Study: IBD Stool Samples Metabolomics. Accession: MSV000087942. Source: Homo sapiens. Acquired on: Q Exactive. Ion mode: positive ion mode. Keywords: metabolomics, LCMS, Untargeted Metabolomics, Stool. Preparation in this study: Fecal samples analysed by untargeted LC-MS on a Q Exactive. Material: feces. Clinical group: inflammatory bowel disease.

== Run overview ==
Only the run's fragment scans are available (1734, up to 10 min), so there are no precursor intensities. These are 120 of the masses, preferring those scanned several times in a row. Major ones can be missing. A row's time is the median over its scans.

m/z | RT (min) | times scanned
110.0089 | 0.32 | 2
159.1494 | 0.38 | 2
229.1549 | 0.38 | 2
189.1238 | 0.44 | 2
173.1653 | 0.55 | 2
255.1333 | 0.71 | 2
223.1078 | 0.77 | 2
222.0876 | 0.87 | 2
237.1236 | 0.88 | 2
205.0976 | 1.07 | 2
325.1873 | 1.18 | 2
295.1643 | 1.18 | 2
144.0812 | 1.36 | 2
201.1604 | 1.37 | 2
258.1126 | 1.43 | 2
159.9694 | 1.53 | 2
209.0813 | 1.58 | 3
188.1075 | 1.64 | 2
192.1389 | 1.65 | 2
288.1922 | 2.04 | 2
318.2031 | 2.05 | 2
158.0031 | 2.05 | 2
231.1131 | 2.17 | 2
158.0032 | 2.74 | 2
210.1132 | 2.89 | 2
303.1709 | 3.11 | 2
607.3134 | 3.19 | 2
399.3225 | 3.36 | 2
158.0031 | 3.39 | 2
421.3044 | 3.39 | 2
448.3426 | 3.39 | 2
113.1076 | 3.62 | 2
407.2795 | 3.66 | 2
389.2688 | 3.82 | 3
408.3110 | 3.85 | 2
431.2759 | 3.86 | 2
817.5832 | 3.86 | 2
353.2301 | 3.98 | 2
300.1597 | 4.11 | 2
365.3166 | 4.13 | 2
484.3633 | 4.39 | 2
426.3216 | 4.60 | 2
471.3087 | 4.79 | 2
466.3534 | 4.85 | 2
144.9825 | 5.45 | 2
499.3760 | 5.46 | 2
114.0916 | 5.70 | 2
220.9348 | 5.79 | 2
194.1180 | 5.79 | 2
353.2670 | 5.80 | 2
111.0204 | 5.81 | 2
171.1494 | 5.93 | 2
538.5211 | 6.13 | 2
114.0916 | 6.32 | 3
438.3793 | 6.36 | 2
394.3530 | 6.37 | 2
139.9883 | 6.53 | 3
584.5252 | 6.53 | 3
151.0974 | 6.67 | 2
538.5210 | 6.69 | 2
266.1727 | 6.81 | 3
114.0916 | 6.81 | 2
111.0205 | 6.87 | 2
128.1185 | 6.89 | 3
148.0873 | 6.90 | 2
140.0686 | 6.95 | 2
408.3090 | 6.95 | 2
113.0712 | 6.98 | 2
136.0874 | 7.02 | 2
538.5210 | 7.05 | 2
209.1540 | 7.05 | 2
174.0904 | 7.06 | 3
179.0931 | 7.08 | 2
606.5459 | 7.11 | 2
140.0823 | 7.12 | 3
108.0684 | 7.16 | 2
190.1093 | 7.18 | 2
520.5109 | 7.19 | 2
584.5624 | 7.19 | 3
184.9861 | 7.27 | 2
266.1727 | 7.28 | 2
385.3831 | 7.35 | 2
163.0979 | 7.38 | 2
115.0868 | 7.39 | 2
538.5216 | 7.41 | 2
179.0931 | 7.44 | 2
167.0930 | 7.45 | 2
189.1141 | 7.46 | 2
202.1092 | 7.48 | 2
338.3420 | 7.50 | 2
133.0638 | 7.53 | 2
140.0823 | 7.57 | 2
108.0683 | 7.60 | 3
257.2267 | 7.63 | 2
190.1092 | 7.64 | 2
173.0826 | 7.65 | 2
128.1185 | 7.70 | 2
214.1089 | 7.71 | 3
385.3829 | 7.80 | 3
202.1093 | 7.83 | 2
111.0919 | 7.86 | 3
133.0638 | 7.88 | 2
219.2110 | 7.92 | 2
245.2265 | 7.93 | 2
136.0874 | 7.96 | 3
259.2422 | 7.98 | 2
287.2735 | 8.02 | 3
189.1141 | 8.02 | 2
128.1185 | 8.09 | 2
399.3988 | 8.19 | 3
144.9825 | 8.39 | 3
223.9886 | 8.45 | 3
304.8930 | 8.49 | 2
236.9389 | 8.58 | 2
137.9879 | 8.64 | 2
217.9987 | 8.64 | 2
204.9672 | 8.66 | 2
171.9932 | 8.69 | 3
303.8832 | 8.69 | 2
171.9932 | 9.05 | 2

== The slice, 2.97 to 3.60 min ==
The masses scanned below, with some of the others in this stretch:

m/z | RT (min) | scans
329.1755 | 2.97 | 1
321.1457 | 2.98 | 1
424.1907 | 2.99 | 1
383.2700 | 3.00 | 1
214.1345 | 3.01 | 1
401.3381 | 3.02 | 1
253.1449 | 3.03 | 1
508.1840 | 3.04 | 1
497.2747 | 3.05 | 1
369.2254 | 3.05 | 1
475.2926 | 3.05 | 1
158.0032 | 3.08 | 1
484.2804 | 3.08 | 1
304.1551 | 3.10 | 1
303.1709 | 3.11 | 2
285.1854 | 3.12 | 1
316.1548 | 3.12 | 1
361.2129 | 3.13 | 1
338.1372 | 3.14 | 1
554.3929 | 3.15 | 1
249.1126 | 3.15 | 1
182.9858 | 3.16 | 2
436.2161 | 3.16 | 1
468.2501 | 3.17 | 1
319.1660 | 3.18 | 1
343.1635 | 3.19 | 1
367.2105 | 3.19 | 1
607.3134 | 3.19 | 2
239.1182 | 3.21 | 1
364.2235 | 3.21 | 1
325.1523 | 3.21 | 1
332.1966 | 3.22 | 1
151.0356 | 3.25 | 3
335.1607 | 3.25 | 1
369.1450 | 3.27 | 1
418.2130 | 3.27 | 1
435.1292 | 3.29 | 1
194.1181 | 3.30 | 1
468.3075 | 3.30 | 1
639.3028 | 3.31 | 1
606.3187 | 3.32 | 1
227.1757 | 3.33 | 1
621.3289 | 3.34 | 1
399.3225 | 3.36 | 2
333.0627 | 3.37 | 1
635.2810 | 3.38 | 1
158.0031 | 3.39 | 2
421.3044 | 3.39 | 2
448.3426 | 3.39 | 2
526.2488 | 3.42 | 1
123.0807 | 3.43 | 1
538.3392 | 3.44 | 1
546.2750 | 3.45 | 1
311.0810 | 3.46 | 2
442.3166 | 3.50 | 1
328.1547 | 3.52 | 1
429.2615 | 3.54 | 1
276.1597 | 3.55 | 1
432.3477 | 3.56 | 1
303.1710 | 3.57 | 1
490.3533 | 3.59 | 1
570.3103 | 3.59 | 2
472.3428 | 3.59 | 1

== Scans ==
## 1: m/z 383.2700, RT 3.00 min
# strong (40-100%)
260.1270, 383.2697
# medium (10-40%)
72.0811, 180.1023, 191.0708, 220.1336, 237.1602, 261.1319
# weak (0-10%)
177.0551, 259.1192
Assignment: Fragments with one fitting formula: 72.0811 C4H10N+.

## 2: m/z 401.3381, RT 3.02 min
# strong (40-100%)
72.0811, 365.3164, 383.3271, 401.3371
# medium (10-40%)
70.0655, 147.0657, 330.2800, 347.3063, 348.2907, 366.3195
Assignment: C22H45N2O4+; most likely C22H44N2O4 as [M+H]+. No structure assigned. (p = 0.86).
Peak formulas, by exact mass:
401.3371 C22H45N2O4+ (precursor)
383.3271 C22H43N2O3+ loss of H2O
365.3164 C22H41N2O2+ loss of 2 H2O
348.2907 C22H38NO2+ loss of 2 H2O + NH3
347.3063 C22H39N2O+ loss of 3 H2O
330.2800 C22H36NO+
147.0657 C6H11O4+
72.0811 C4H10N+
70.0655 C4H8N+

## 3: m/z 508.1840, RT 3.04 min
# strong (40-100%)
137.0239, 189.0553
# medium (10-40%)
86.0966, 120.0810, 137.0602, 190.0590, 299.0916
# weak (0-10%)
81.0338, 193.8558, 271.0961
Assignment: Fragments with one fitting formula: 137.0602 C8H9O2+, 120.0810 C8H10N+, 86.0966 C5H12N+, 81.0338 C5H5O+. Possible markers: 86.0966 (leucine or isoleucine immonium).

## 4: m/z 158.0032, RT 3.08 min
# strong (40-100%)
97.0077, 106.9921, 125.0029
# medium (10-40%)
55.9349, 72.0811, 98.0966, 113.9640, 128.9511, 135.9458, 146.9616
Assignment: No annotation.

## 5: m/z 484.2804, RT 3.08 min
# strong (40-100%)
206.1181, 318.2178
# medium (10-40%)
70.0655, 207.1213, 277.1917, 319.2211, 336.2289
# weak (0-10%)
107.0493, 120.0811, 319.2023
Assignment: Tentatively CC(=O)NCCCCN(CCCNC(=O)CCc1ccc(O)cc1)C(=O)CCc1ccc(O)cc1 (C27H37N3O5, [M+H]+). (p = 0.63).
Structure candidates for C27H37N3O5 [M+H]+, most likely first:
63% CC(=O)NCCCCN(CCCNC(=O)CCc1ccc(O)cc1)C(=O)CCc1ccc(O)cc1
37% other
Peak formulas, by exact mass:
336.2289 C18H30N3O3+
319.2023 C18H27N2O3+
318.2178 C18H28N3O2+
277.1917 C16H25N2O2+
206.1181 C12H16NO2+
120.0811 C8H10N+
107.0493 C7H7O+
70.0655 C4H8N+

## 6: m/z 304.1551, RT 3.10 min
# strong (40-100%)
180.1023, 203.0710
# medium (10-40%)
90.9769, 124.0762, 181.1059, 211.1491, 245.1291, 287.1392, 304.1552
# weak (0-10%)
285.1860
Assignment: Tentative composition C17H22NO4+. (p = 0.61).
Peak formulas, by exact mass:
304.1552 C17H22NO4+ (precursor)
211.1491 C16H19+ loss of CH3NO4
203.0710 C12H11O3+
180.1023 C10H14NO2+
124.0762 C7H10NO+

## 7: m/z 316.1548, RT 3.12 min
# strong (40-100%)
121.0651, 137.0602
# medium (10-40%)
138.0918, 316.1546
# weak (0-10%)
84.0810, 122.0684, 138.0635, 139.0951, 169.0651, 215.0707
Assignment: Composition C18H22NO4+; not identified further. (p = 1.00). Class: Phenols.
Peak formulas, by exact mass:
316.1546 C18H22NO4+ (precursor)
138.0918 C8H12NO+
137.0602 C8H9O2+
121.0651 C8H9O+

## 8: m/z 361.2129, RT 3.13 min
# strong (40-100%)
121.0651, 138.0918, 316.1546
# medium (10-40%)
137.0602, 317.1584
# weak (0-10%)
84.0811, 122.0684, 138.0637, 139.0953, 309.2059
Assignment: Tentative composition C20H29N2O4+. (p = 0.76).
Peak formulas, by exact mass:
316.1546 C18H22NO4+ loss of C2H7N
138.0918 C8H12NO+
137.0602 C8H9O2+
121.0651 C8H9O+

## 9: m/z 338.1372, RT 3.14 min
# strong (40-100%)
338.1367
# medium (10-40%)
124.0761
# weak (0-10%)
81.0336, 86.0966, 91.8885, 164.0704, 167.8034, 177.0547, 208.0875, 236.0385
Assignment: Tentative composition C18H21NNaO4+. A better scan would help confirm this. (p = 0.69).
Peak formulas, by exact mass:
338.1367 C18H21NNaO4+ (precursor)
177.0547 C10H9O3+
164.0704 C9H10NO2+
124.0761 C7H10NO+
86.0966 C5H12N+
81.0336 C5H5O+

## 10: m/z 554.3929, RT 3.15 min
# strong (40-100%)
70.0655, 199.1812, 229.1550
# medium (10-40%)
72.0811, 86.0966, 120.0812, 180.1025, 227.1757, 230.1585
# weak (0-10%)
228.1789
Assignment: C28H52N5O6+; most likely C28H51N5O6 as [M+H]+. No structure assigned. (p = 0.92).
Peak formulas, by exact mass:
229.1550 C11H21N2O3+
227.1757 C12H23N2O2+
199.1812 C11H23N2O+
180.1025 C10H14NO2+
120.0812 C8H10N+
86.0966 C5H12N+
72.0811 C4H10N+
70.0655 C4H8N+

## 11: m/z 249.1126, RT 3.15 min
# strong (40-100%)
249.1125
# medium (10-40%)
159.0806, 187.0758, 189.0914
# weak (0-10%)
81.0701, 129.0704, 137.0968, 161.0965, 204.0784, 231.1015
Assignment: Composition C14H17O4+; not identified further. (p = 0.98).
Peak formulas, by exact mass:
249.1125 C14H17O4+ (precursor)
231.1015 C14H15O3+ loss of H2O
204.0784 C12H12O3+•
189.0914 C12H13O2+ loss of C2H4O2
187.0758 C12H11O2+ loss of C2H6O2
161.0965 C11H13O+ loss of C3H4O3
159.0806 C11H11O+ loss of C3H6O3
137.0968 C9H13O+
129.0704 C10H9+
81.0701 C6H9+

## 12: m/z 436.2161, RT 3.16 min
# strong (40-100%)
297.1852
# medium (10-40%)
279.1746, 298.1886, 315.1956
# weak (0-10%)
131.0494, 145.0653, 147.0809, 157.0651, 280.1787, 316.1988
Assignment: Tentative composition C23H34NO5S+. (p = 0.69).
Peak formulas, by exact mass:
315.1956 C20H27O3+
297.1852 C20H25O2+
279.1746 C20H23O+
157.0651 C11H9O+
147.0809 C10H11O+
145.0653 C10H9O+
131.0494 C9H7O+

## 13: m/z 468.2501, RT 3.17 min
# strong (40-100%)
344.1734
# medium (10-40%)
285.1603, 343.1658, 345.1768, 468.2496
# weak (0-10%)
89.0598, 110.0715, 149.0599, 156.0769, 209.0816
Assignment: Tentative composition C26H34N3O5+. A better scan would help confirm this. (p = 0.76).
Peak formulas, by exact mass:
468.2496 C26H34N3O5+ (precursor)
344.1734 C19H24N2O4+•
343.1658 C19H23N2O4+
285.1603 C17H21N2O2+
209.0816 C11H13O4+
156.0769 C6H10N3O2+
149.0599 C9H9O2+
110.0715 C5H8N3+

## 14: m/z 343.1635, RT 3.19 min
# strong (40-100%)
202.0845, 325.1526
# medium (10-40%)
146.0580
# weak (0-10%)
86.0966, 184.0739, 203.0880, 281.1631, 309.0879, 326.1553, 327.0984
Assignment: Tentative composition C17H24N2NaO4+. A better scan would help confirm this. (p = 0.76).
Peak formulas, by exact mass:
325.1526 C17H22N2NaO3+ loss of H2O
281.1631 C16H22N2NaO+ loss of CH2O3
202.0845 C10H13NNaO2+
146.0580 C7H9NNaO+

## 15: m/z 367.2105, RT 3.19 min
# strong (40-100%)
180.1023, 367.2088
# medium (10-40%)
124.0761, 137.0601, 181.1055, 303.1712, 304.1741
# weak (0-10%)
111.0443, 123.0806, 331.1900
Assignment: Fragments with one fitting formula: 137.0601 C8H9O2+, 124.0761 C7H10NO+, 123.0806 C8H11O+, 111.0443 C6H7O2+.

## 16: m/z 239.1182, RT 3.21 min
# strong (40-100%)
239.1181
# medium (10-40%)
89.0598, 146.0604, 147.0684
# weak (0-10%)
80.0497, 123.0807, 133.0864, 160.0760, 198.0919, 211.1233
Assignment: Likely calcium adduct ion: CaC9H19N4O+. (p = 0.51)

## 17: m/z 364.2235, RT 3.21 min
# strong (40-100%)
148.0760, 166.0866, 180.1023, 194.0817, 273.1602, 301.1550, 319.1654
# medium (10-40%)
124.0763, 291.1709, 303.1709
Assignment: Losses from the precursor: C2H7N to 319.1654, C3H9NO2 to 273.1602. Tentative formulas, best first: C19H30N3O4+, score 0.68. The first would be C19H29N3O4 as [M+H]+. Under C19H30N3O4+: fragment formulas: 319.1654 C17H23N2O4+, 303.1709 C17H23N2O3+, 301.1550 C17H21N2O3+, 291.1709 C16H23N2O3+, 273.1602 C16H21N2O2+, 194.0817 C10H12NO3+, 180.1023 C10H14NO2+, 166.0866 C9H12NO2+, 148.0760 C9H10NO+, 124.0763 C7H10NO+.

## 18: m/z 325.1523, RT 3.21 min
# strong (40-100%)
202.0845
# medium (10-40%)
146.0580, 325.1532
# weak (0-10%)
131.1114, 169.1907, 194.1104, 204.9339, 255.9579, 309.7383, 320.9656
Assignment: Tentative composition C17H22N2NaO3+. (p = 0.54).
Peak formulas, by exact mass:
325.1532 C17H22N2NaO3+ (precursor)
202.0845 C10H13NNaO2+
146.0580 C7H9NNaO+

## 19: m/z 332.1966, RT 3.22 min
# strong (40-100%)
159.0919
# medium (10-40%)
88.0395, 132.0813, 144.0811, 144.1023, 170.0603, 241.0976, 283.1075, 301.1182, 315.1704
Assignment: [M+H]+ of C18H25N3O3; a weak lead is COC(=O)C(CC(C)C)NC(=O)C(N)Cc1c[nH]c2ccccc12 or something close to it. (p = 0.61). Class: Carboxylic acids and derivatives.
Peak formulas, by exact mass:
315.1704 C18H23N2O3+ loss of NH3
170.0603 C11H8NO+
159.0919 C10H11N2+
144.1023 C7H14NO2+
144.0811 C10H10N+
132.0813 C9H10N+
88.0395 C3H6NO2+

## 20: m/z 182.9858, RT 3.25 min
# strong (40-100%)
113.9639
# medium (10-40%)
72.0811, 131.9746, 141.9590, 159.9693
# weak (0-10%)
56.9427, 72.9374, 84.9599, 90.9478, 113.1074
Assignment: Likely inorganic or metal-containing ion. (p = 0.80)

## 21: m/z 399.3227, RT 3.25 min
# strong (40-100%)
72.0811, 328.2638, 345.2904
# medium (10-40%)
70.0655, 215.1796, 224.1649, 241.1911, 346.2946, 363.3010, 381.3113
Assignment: C22H43N2O4+; most likely C22H42N2O4 as [M+H]+. No structure assigned. (p = 0.97).
Peak formulas, by exact mass:
381.3113 C22H41N2O3+ loss of H2O
363.3010 C22H39N2O2+ loss of 2 H2O
345.2904 C22H37N2O+ loss of 3 H2O
328.2638 C22H34NO+
241.1911 C13H25N2O2+
224.1649 C13H22NO2+
215.1796 C16H23+
72.0811 C4H10N+
70.0655 C4H8N+

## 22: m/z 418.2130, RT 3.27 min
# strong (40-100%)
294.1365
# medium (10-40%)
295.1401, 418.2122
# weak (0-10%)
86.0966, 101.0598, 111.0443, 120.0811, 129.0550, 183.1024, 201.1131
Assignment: Fragments with one fitting formula: 120.0811 C8H10N+, 111.0443 C6H7O2+. Tentative formulas, best first: C25H28N3O3+, score 0.41.

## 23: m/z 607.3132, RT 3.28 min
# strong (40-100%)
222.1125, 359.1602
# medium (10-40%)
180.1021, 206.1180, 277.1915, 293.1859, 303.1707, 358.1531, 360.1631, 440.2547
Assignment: C33H43N4O7+; most likely C33H42N4O7 as [M+H]+. No structure assigned. (p = 0.83). Class: Tetrapyrroles and derivatives. A better scan would help confirm this.
Peak formulas, by exact mass:
440.2547 C25H34N3O4+
359.1602 C19H23N2O5+
358.1531 C19H22N2O5+•
303.1707 C17H23N2O3+
293.1859 C16H25N2O3+
277.1915 C16H25N2O2+
222.1125 C12H16NO3+
206.1180 C12H16NO2+
180.1021 C10H14NO2+

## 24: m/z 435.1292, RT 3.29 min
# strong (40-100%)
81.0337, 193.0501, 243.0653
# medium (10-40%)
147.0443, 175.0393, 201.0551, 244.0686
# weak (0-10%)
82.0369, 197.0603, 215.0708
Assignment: Composition C21H23O10+; not identified further. (p = 0.93).
Peak formulas, by exact mass:
243.0653 C14H11O4+
215.0708 C13H11O3+
201.0551 C12H9O3+
197.0603 C13H9O2+
193.0501 C10H9O4+
175.0393 C10H7O3+
147.0443 C9H7O2+
81.0337 C5H5O+

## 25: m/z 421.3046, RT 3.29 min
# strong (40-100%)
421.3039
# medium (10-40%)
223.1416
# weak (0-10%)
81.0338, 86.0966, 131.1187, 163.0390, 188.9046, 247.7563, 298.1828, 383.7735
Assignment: Appears at about the same time as scan 21, and the two masses fit one molecule, C22H42N2O4, as [M+H]+ there and [M+Na]+ here. The ion is then C22H42N2NaO4+.
Peak formulas, by exact mass:
421.3039 C22H42N2NaO4+ (precursor)
223.1416 C10H20N2NaO2+
163.0390 C9H7O3+
131.1187 C6H15N2O+
86.0966 C5H12N+
81.0338 C5H5O+

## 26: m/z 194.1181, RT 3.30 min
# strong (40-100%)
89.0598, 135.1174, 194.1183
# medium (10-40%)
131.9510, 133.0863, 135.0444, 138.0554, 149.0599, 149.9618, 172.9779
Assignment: Tentative composition C11H16NO2+. A better scan would help confirm this. (p = 0.88).
Peak formulas, by exact mass:
194.1183 C11H16NO2+ (precursor)
149.0599 C9H9O2+ loss of C2H7N
138.0554 C7H8NO2+ loss of C4H8
135.1174 C10H15+ loss of CHNO2
135.0444 C8H7O2+ loss of C3H9N

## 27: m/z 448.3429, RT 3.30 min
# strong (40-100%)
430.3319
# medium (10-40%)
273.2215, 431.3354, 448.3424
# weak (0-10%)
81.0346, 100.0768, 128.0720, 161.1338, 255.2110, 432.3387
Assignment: Composition C27H46NO4+; not identified further. A better scan would help confirm this. (p = 0.93).
Peak formulas, by exact mass:
448.3424 C27H46NO4+ (precursor)
430.3319 C27H44NO3+ loss of H2O
273.2215 C19H29O+
255.2110 C19H27+
100.0768 C5H10NO+
81.0346 C5H5O+

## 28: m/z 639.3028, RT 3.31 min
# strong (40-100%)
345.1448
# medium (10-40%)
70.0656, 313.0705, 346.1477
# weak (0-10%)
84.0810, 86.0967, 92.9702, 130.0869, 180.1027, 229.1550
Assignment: Tentative composition C33H43N4O9+. This ion alone may not settle the call. (p = 0.66).
Peak formulas, by exact mass:
345.1448 C18H21N2O5+
313.0705 C17H13O6+
229.1550 C11H21N2O3+
180.1027 C10H14NO2+
130.0869 C6H12NO2+
86.0967 C5H12N+
84.0810 C5H10N+
70.0656 C4H8N+

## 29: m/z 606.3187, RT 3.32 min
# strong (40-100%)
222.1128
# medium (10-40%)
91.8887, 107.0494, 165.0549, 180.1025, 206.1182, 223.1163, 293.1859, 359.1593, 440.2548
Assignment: Fragments with one fitting formula: 107.0494 C7H7O+.

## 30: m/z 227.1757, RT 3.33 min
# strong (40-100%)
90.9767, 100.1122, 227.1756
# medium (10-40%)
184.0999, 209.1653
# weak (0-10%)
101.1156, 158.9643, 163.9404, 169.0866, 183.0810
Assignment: Tentatively 1,8-diazacyclotetradecane-2,7-dione, O=C1CCCCC(=O)NCCCCCCN1 (C12H22N2O2, [M+H]+). A better scan would help confirm this. (p = 0.59).
Structure candidates for C12H22N2O2 [M+H]+, most likely first:
59% 1,8-diazacyclotetradecane-2,7-dione, O=C1CCCCC(=O)NCCCCCCN1
41% other
Peak formulas, by exact mass:
227.1756 C12H23N2O2+ (precursor)
209.1653 C12H21N2O+ loss of H2O
100.1122 C6H14N+

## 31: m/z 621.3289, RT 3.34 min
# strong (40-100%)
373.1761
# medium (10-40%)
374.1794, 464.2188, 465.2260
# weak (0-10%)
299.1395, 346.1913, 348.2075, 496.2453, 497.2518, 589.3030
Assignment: Tentative composition C34H45N4O7+. (p = 0.74).
Peak formulas, by exact mass:
589.3030 C33H41N4O6+ loss of CH4O
496.2453 C27H34N3O6+
465.2260 C26H31N3O5+•
464.2188 C26H30N3O5+
373.1761 C20H25N2O5+
348.2075 C22H26N3O+
346.1913 C22H24N3O+
299.1395 C17H19N2O3+

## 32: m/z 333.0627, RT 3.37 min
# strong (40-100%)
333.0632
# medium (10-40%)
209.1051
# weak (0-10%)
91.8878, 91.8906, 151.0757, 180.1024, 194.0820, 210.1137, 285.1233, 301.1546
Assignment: Composition C12H14N4NaO4S+; not identified further. This ion alone may not settle the call.

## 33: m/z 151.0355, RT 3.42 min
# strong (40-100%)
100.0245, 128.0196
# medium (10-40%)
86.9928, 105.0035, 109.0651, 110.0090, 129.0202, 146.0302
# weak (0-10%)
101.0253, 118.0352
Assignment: Likely magnesium adduct ion: MgC5H7N2O2+. (p = 0.79)

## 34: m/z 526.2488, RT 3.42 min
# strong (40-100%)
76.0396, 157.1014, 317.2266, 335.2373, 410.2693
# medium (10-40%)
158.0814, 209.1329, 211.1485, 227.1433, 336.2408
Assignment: Tentative composition C22H40NO13+. A better scan would help confirm this. (p = 0.54).
Peak formulas, by exact mass:
227.1433 C16H19O+
211.1485 C16H19+
209.1329 C16H17+
158.0814 C7H12NO3+
157.1014 C12H13+

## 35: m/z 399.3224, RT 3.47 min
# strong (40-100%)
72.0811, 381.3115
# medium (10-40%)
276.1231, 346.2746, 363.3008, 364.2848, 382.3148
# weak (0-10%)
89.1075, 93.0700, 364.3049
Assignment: C22H43N2O4+; most likely C22H42N2O4 as [M+H]+. No structure assigned. (p = 0.97).
Peak formulas, by exact mass:
381.3115 C22H41N2O3+ loss of H2O
364.2848 C22H38NO3+ loss of H2O + NH3
363.3008 C22H39N2O2+ loss of 2 H2O
346.2746 C22H36NO2+ loss of 2 H2O + NH3
93.0700 C7H9+
89.1075 C4H13N2+
72.0811 C4H10N+

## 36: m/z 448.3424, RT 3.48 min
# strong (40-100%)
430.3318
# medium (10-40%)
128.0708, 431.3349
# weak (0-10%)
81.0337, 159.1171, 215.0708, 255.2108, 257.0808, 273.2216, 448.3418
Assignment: Composition C27H46NO4+; not identified further. (p = 1.00). Class: Steroids and steroid derivatives.
Peak formulas, by exact mass:
448.3418 C27H46NO4+ (precursor)
430.3318 C27H44NO3+ loss of H2O
273.2216 C19H29O+
255.2108 C19H27+
215.0708 C13H11O3+
159.1171 C12H15+
128.0708 C6H10NO2+
81.0337 C5H5O+

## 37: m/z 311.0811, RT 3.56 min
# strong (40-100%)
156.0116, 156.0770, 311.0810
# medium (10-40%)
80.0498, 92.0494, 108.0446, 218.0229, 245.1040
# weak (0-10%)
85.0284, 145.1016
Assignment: C12H14N4O4S, [M+H]+: Sulfadimethoxine or an isomer (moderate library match). COc1cc(NS(=O)(=O)c2ccc(N)cc2)nc(OC)n1 Could also be Sulfadoxine (COc1ncnc(NS(=O)(=O)c2ccc(N)cc2)c1OC). Class: Benzenoids / Benzene and substituted derivatives.
Peak formulas, by exact mass:
311.0810 C12H15N4O4S+ (precursor)
245.1040 C12H13N4O2+ loss of H2O2S
218.0229 C6H8N3O4S+ loss of C6H7N
156.0770 C6H10N3O2+
156.0116 C6H6NO2S+
108.0446 C6H6NO+
92.0494 C6H6N+

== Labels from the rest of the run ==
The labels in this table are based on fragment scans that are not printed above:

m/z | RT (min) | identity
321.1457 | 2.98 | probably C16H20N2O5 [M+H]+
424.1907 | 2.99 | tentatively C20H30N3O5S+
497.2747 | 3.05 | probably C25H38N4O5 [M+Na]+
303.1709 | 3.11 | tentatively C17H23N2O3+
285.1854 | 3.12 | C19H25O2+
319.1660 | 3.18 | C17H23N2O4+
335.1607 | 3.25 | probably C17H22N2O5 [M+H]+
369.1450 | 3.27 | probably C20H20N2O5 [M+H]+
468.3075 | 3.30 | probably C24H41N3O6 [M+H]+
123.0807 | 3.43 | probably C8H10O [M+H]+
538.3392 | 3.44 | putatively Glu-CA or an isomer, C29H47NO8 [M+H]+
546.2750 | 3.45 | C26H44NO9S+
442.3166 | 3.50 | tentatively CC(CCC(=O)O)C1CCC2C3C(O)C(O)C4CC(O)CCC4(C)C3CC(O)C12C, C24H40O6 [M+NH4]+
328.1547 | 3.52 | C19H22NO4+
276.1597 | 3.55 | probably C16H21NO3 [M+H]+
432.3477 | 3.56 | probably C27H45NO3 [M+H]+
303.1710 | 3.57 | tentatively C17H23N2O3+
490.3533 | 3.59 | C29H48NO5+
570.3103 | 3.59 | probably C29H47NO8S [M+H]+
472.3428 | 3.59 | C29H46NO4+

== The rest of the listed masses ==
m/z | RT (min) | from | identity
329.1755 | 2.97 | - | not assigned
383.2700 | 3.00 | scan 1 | not assigned
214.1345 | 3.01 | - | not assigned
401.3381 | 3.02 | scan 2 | probably C22H44N2O4 [M+H]+
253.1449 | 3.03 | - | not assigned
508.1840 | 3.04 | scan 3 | not assigned
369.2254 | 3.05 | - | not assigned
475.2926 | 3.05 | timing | probably [M+H]+ of the molecule that gives 497.2747 (C25H38N4O5)
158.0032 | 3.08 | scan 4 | not assigned
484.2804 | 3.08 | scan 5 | tentatively CC(=O)NCCCCN(CCCNC(=O)CCc1ccc(O)cc1)C(=O)CCc1ccc(O)cc1, C27H37N3O5 [M+H]+
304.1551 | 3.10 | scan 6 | tentatively C17H22NO4+
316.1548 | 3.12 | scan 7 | C18H22NO4+
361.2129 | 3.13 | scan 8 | tentatively C20H29N2O4+
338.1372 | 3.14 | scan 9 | tentatively C18H21NNaO4+
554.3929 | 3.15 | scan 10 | probably C28H51N5O6 [M+H]+
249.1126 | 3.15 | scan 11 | C14H17O4+
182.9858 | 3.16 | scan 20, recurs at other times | probably an inorganic or metal-containing ion (perhaps background, or a peak's tail)
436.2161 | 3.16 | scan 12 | tentatively C23H34NO5S+
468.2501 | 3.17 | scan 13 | tentatively C26H34N3O5+
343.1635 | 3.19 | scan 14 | tentatively C17H24N2NaO4+
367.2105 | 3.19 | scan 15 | not assigned
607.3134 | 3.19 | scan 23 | probably C33H42N4O7 [M+H]+
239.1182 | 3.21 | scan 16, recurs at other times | probably a calcium adduct ion (perhaps background, or a peak's tail)
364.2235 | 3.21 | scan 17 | not assigned
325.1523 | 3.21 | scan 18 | tentatively C17H22N2NaO3+
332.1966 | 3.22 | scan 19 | tentatively COC(=O)C(CC(C)C)NC(=O)C(N)Cc1c[nH]c2ccccc12 or an isomer, C18H25N3O3 [M+H]+
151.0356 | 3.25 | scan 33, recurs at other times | probably a magnesium adduct ion (perhaps background, or a peak's tail)
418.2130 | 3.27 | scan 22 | not assigned
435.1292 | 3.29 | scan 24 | C21H23O10+
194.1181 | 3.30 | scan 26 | tentatively C11H16NO2+
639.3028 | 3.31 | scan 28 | tentatively C33H43N4O9+
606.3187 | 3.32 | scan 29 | not assigned
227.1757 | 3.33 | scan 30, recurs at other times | tentatively 1,8-diazacyclotetradecane-2,7-dione, C12H22N2O2 [M+H]+, usually a lab contaminant (perhaps background, or a peak's tail)
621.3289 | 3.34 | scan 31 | tentatively C34H45N4O7+
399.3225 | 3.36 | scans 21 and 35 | probably C22H42N2O4 [M+H]+
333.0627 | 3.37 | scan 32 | probably C12H14N4NaO4S+
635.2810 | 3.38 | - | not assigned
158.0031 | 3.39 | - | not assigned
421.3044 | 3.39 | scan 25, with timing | probably [M+Na]+ of the molecule that gives 399.3225 (C22H42N2O4)
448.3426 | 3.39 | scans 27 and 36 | probably C27H46NO4+
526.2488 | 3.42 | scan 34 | tentatively C22H40NO13+
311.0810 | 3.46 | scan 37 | tentatively Sulfadimethoxine or an isomer, C12H14N4O4S [M+H]+, often an added standard
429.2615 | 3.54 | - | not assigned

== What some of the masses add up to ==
- At 3.05 min, 2 masses probably come from one molecule, C25H38N4O5: 497.2747 [M+Na]+ and 475.2926 [M+H]+.
- At 3.36 min, 2 masses probably come from one molecule, C22H42N2O4: 399.3225 [M+H]+ and 421.3044 [M+Na]+.